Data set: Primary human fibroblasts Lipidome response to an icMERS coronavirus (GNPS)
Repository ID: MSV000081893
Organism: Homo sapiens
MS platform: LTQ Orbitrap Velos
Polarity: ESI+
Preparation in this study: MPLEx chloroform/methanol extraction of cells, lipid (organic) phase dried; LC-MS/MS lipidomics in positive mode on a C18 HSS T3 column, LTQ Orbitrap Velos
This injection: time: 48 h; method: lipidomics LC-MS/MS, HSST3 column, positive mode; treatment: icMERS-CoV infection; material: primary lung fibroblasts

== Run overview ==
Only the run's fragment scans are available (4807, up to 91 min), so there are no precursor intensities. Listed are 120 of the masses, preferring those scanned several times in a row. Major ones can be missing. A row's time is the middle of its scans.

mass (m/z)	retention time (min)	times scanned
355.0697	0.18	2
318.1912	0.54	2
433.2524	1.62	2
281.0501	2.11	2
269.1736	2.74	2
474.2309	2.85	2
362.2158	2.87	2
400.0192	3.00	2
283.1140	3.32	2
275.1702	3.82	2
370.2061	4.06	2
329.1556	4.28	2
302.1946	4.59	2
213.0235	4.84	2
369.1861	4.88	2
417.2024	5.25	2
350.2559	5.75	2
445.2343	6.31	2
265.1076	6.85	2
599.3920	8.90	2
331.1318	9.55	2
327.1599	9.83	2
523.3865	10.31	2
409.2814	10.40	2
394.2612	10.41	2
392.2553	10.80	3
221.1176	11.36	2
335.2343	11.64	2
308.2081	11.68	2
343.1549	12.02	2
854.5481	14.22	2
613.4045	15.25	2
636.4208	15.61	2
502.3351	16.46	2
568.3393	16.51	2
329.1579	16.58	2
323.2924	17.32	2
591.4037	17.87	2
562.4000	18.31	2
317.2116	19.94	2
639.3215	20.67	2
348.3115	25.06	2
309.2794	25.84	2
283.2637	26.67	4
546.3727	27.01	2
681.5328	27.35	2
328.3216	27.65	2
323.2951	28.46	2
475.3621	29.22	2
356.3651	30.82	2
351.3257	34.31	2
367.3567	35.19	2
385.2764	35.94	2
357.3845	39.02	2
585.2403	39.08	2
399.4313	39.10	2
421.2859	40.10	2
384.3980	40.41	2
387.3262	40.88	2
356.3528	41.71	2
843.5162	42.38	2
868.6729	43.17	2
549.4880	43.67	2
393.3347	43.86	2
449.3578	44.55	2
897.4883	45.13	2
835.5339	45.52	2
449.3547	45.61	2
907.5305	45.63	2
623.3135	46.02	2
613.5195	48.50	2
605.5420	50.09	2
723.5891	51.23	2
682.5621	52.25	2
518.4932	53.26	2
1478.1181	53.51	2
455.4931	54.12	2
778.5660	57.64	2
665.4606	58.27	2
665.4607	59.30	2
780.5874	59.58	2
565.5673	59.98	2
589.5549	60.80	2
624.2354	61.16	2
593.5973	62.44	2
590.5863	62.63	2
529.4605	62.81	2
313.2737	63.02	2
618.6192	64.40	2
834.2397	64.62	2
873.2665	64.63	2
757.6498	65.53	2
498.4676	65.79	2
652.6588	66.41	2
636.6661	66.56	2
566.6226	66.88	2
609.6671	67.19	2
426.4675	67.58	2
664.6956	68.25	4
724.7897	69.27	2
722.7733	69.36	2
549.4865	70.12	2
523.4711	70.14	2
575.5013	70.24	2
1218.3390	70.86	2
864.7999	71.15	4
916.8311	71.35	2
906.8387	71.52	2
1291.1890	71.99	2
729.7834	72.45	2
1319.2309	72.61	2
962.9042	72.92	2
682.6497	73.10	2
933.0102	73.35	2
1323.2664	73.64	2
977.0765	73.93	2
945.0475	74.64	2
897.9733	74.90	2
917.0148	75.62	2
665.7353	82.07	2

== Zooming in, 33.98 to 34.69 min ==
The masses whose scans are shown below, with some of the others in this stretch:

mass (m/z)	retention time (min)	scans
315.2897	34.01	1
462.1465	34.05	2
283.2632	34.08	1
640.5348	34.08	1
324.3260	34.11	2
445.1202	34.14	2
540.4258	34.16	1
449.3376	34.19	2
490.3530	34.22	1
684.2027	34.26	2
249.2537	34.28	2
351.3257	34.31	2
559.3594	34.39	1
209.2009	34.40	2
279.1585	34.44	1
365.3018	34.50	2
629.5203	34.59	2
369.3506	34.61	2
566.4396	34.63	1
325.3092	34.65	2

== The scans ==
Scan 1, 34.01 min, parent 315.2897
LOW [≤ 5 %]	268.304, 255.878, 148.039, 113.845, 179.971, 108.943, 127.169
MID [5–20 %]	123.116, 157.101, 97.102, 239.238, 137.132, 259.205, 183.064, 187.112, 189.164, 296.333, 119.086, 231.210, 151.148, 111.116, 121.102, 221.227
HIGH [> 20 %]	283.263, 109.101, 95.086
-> C19H39O3+; most likely C19H38O3 as [M+H]+. No structure assigned.
Peak assignments: 95.086 C7H11+; 97.102 C7H13+; 109.101 C8H13+; 111.116 C8H15+; 119.086 C9H11+; 121.102 C9H13+; 123.116 C9H15+; 137.132 C10H17+; 151.148 C11H19+; 221.227 C16H29+; 231.210 C17H27+; 239.238 C16H31O+ (loss of C3H8O2); 283.263 C18H35O2+ (loss of CH4O)
Ranked candidates for C19H38O3 [M+H]+: 2-methoxyethyl hexadecanoate, CCCCCCCCCCCCCCCC(=O)OCCOC, p=22%; other, p=78%

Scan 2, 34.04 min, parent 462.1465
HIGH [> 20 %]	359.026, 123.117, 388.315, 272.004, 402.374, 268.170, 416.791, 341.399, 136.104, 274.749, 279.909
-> Ion formula probably C22H30ClNNaO4S+. A better scan would help confirm this.

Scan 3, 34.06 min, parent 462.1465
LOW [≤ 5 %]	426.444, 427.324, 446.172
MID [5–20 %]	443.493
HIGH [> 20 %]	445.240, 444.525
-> Ion formula probably C22H30ClNNaO4S+. A better scan would help confirm this. Some main peaks are unassigned, so the spectrum may be mixed.

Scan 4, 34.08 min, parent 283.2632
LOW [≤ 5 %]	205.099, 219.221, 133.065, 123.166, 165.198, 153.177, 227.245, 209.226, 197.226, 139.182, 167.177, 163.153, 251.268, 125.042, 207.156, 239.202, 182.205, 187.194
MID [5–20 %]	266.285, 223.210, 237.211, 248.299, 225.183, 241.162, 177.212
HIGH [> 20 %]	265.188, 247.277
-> Ion formula probably C18H35O2+.

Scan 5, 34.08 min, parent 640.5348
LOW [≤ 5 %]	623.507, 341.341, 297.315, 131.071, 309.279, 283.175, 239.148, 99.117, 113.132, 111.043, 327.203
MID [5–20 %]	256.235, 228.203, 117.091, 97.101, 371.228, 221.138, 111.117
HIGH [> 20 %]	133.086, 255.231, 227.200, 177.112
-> Tentatively CCCCCCCCCCCCCCCCCCOCCOCCOCCOCCOCCOCCOCCOCCO or a related isomer (C34H70O9, [M+NH4]+). Likely class: Organooxygen compounds.
Peak assignments: 97.101 C7H13+; 111.117 C8H15+; 117.091 C6H13O2+; 227.200 C14H27O2+; 255.231 C16H31O2+; 341.341 C22H45O2+; 371.228 C16H35O9+; 623.507 C34H71O9+ (loss of NH3)

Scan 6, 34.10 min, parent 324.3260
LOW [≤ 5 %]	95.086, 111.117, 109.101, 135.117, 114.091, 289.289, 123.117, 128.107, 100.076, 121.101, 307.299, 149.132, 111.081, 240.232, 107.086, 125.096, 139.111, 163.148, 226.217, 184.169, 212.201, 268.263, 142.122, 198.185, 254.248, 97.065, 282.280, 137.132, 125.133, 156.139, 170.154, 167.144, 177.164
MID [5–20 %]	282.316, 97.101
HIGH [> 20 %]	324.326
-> Tentatively the lipid FA 21:1 amide (C21H41NO, [M+H]+).
Peak assignments: 95.086 C7H11+; 97.065 C6H9O+; 97.101 C7H13+; 100.076 C5H10NO+; 107.086 C8H11+; 109.101 C8H13+; 111.081 C7H11O+; 111.117 C8H15+; 114.091 C6H12NO+; 121.101 C9H13+; 123.117 C9H15+; 125.096 C8H13O+; 125.133 C9H17+; 128.107 C7H14NO+; 135.117 C10H15+; 137.132 C10H17+; 139.111 C9H15O+; 142.122 C8H16NO+; 149.132 C11H17+; 156.139 C9H18NO+; 163.148 C12H19+; 167.144 C11H19O+; 170.154 C10H20NO+; 177.164 C13H21+; 184.169 C11H22NO+; 198.185 C12H24NO+; 212.201 C13H26NO+; 226.217 C14H28NO+ (loss of C7H14); 240.232 C15H30NO+ (loss of C6H12); 254.248 C16H32NO+ (loss of C5H10); 268.263 C17H34NO+ (loss of C4H8); 282.280 C18H36NO+ (loss of C3H6); 282.316 C19H40N+ (loss of C2H2O); 289.289 C21H37+ (loss of H2O + NH3); 307.299 C21H39O+ (loss of NH3); 324.326 C21H42NO+ (precursor)

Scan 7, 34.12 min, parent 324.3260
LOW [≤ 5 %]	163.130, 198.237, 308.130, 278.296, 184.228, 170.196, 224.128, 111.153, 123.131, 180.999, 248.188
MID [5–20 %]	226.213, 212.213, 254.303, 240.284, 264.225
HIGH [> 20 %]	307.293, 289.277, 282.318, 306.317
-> Ion formula probably C21H42NO+.

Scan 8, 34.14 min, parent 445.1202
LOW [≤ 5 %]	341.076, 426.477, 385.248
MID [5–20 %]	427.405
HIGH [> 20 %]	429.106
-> Ion formula probably C22H27ClNaO4S+. This ion alone may not settle the call. Some main peaks are unassigned, so the spectrum may be mixed.

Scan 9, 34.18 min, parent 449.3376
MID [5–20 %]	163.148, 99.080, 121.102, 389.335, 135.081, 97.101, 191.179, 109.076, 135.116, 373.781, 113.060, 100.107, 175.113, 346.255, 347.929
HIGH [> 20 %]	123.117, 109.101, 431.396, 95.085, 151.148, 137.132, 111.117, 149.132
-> Low-mass fragments fit 163.148 C12H19+, 151.148 C11H19+, 137.132 C10H17+, 123.117 C9H15+, 121.102 C9H13+, 111.117 C8H15+, 109.101 C8H13+, 109.076 C6H9N2+, 97.101 C7H13+, 95.085 C7H11+.

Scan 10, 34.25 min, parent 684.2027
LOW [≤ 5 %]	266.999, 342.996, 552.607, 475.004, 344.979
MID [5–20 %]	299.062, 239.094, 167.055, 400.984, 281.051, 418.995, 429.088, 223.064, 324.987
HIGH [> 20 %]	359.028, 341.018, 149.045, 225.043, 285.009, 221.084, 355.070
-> Reads as siloxane background ion.

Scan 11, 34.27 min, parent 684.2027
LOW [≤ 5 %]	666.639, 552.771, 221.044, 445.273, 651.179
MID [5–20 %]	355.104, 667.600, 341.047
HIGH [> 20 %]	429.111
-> Reads as siloxane background ion. A better scan would help confirm this.

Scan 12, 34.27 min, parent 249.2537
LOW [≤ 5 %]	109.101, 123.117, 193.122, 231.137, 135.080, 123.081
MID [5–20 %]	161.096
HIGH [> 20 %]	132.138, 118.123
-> Low-mass fragments fit 132.138 C7H18NO+, 118.123 C6H16NO+.

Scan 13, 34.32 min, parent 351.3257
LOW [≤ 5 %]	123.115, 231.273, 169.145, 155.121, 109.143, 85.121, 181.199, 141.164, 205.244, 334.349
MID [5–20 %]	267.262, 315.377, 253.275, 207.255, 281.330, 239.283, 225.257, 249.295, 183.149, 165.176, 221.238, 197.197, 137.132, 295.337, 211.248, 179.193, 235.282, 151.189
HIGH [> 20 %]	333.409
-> The ion is C23H43O2+. A better scan would help confirm this. Some main peaks are unassigned, so the spectrum may be mixed.

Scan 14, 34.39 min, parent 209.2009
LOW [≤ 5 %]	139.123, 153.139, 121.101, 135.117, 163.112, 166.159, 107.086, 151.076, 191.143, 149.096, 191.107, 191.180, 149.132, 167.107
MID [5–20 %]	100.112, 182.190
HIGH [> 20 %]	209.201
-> C13H25N2+; most likely C13H24N2 as [M+H]+. No structure assigned.
Peak assignments: 100.112 C6H14N+; 107.086 C8H11+; 121.101 C9H13+ (loss of C4H12N2); 135.117 C10H15+ (loss of C3H10N2); 139.123 C8H15N2+ (loss of C5H10); 149.132 C11H17+ (loss of C2H8N2); 153.139 C9H17N2+ (loss of C4H8); 166.159 C11H20N+ (loss of C2H5N); 182.190 C12H24N+ (loss of HCN); 209.201 C13H25N2+ (precursor)

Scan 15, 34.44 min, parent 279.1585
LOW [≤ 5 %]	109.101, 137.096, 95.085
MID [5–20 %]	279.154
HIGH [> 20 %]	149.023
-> Tentatively Dibutyl phthalate, CCCCOC(=O)c1ccccc1C(=O)OCCCC or a related isomer (C16H22O4, [M+H]+). Likely class: Benzene and substituted derivatives.
Peak assignments: 149.023 C8H5O3+

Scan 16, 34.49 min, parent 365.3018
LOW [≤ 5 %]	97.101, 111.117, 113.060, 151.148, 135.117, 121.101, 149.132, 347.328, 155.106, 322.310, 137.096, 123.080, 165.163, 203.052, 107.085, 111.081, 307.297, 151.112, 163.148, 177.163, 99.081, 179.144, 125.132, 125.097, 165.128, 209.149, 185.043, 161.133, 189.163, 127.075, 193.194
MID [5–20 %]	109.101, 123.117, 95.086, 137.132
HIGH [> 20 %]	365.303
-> Ion formula probably C23H41O3+. A better scan would help confirm this.
Peak assignments: 95.086 C7H11+; 97.101 C7H13+; 99.081 C6H11O+; 107.085 C8H11+; 109.101 C8H13+; 111.081 C7H11O+; 111.117 C8H15+; 113.060 C6H9O2+; 121.101 C9H13+; 123.080 C8H11O+; 123.117 C9H15+; 125.097 C8H13O+; 125.132 C9H17+; 127.075 C7H11O2+; 135.117 C10H15+; 137.096 C9H13O+; 137.132 C10H17+; 149.132 C11H17+; 151.112 C10H15O+; 151.148 C11H19+; 155.106 C9H15O2+; 161.133 C12H17+; 163.148 C12H19+; 165.128 C11H17O+; 165.163 C12H21+; 177.163 C13H21+; 179.144 C12H19O+; 189.163 C14H21+; 193.194 C14H25+; 307.297 C21H39O+ (loss of C2H2O2); 365.303 C23H41O3+ (precursor)

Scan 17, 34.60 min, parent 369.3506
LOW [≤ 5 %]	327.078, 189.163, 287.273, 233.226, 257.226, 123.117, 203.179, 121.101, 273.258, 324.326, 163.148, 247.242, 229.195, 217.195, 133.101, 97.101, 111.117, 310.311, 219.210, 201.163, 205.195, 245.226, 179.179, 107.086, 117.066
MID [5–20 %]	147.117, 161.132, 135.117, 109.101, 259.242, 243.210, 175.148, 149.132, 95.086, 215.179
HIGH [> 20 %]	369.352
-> The ion is C27H45+. Likely class: Steroids and steroid derivatives.
Peak assignments: 95.086 C7H11+; 97.101 C7H13+; 107.086 C8H11+; 109.101 C8H13+; 111.117 C8H15+; 121.101 C9H13+; 123.117 C9H15+; 133.101 C10H13+; 135.117 C10H15+; 147.117 C11H15+; 149.132 C11H17+; 161.132 C12H17+; 163.148 C12H19+; 175.148 C13H19+; 179.179 C13H23+; 189.163 C14H21+; 201.163 C15H21+; 203.179 C15H23+; 205.195 C15H25+; 215.179 C16H23+; 217.195 C16H25+; 219.210 C16H27+; 229.195 C17H25+; 233.226 C17H29+; 243.210 C18H27+; 245.226 C18H29+; 247.242 C18H31+; 257.226 C19H29+; 259.242 C19H31+; 273.258 C20H33+ (loss of C7H12); 287.273 C21H35+ (loss of C6H10); 369.352 C27H45+ (precursor)

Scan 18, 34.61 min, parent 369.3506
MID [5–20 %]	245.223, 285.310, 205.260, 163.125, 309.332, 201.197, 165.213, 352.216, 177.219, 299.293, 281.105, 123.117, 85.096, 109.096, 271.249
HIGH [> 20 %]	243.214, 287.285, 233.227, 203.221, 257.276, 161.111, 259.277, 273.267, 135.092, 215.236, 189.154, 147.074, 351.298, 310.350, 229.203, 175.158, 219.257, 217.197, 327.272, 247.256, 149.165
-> The ion is C27H45+. A better scan would help confirm this. Some main peaks are unassigned, so the spectrum may be mixed.

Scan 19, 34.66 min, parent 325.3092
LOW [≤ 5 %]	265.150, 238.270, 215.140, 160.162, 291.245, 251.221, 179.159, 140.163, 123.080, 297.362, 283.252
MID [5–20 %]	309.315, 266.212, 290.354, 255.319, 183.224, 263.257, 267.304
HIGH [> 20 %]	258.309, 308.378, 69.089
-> Ion formula probably C21H41O2+. A better scan would help confirm this. Some main peaks are unassigned, so the spectrum may be mixed.

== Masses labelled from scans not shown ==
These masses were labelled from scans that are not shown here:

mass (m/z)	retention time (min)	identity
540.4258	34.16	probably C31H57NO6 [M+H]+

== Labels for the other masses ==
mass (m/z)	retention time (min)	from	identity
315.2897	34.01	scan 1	probably C19H38O3 [M+H]+
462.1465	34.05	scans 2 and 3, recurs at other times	tentatively C22H30ClNNaO4S+ (perhaps background, or a peak's tail)
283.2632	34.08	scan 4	tentatively C18H35O2+
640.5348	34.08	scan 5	tentatively CCCCCCCCCCCCCCCCCCOCCOCCOCCOCCOCCOCCOCCOCCO or an isomer, C34H70O9 [M+NH4]+, usually a lab contaminant
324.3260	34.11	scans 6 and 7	tentatively FA 21:1 amide, C21H41NO [M+H]+, usually a lab contaminant
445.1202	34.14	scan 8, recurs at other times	tentatively C22H27ClNaO4S+ (the spectrum may be mixed) (perhaps background, or a peak's tail)
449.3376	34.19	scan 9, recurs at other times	unlabelled (perhaps background, or a peak's tail)
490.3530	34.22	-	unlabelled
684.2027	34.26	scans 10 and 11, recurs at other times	probably a siloxane background ion (perhaps background, or a peak's tail)
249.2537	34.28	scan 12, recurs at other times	unlabelled (perhaps background, or a peak's tail)
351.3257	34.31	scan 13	probably C23H43O2+ (the spectrum may be mixed)
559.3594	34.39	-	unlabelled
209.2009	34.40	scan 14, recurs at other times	probably C13H24N2 [M+H]+ (perhaps background, or a peak's tail)
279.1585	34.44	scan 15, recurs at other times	tentatively Dibutyl phthalate or an isomer, C16H22O4 [M+H]+, usually a lab contaminant (perhaps background, or a peak's tail)
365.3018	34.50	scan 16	tentatively C23H41O3+
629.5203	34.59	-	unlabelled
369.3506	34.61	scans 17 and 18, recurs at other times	C27H45+ (perhaps background, or a peak's tail)
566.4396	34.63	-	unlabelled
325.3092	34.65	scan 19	tentatively C21H41O2+ (the spectrum may be mixed)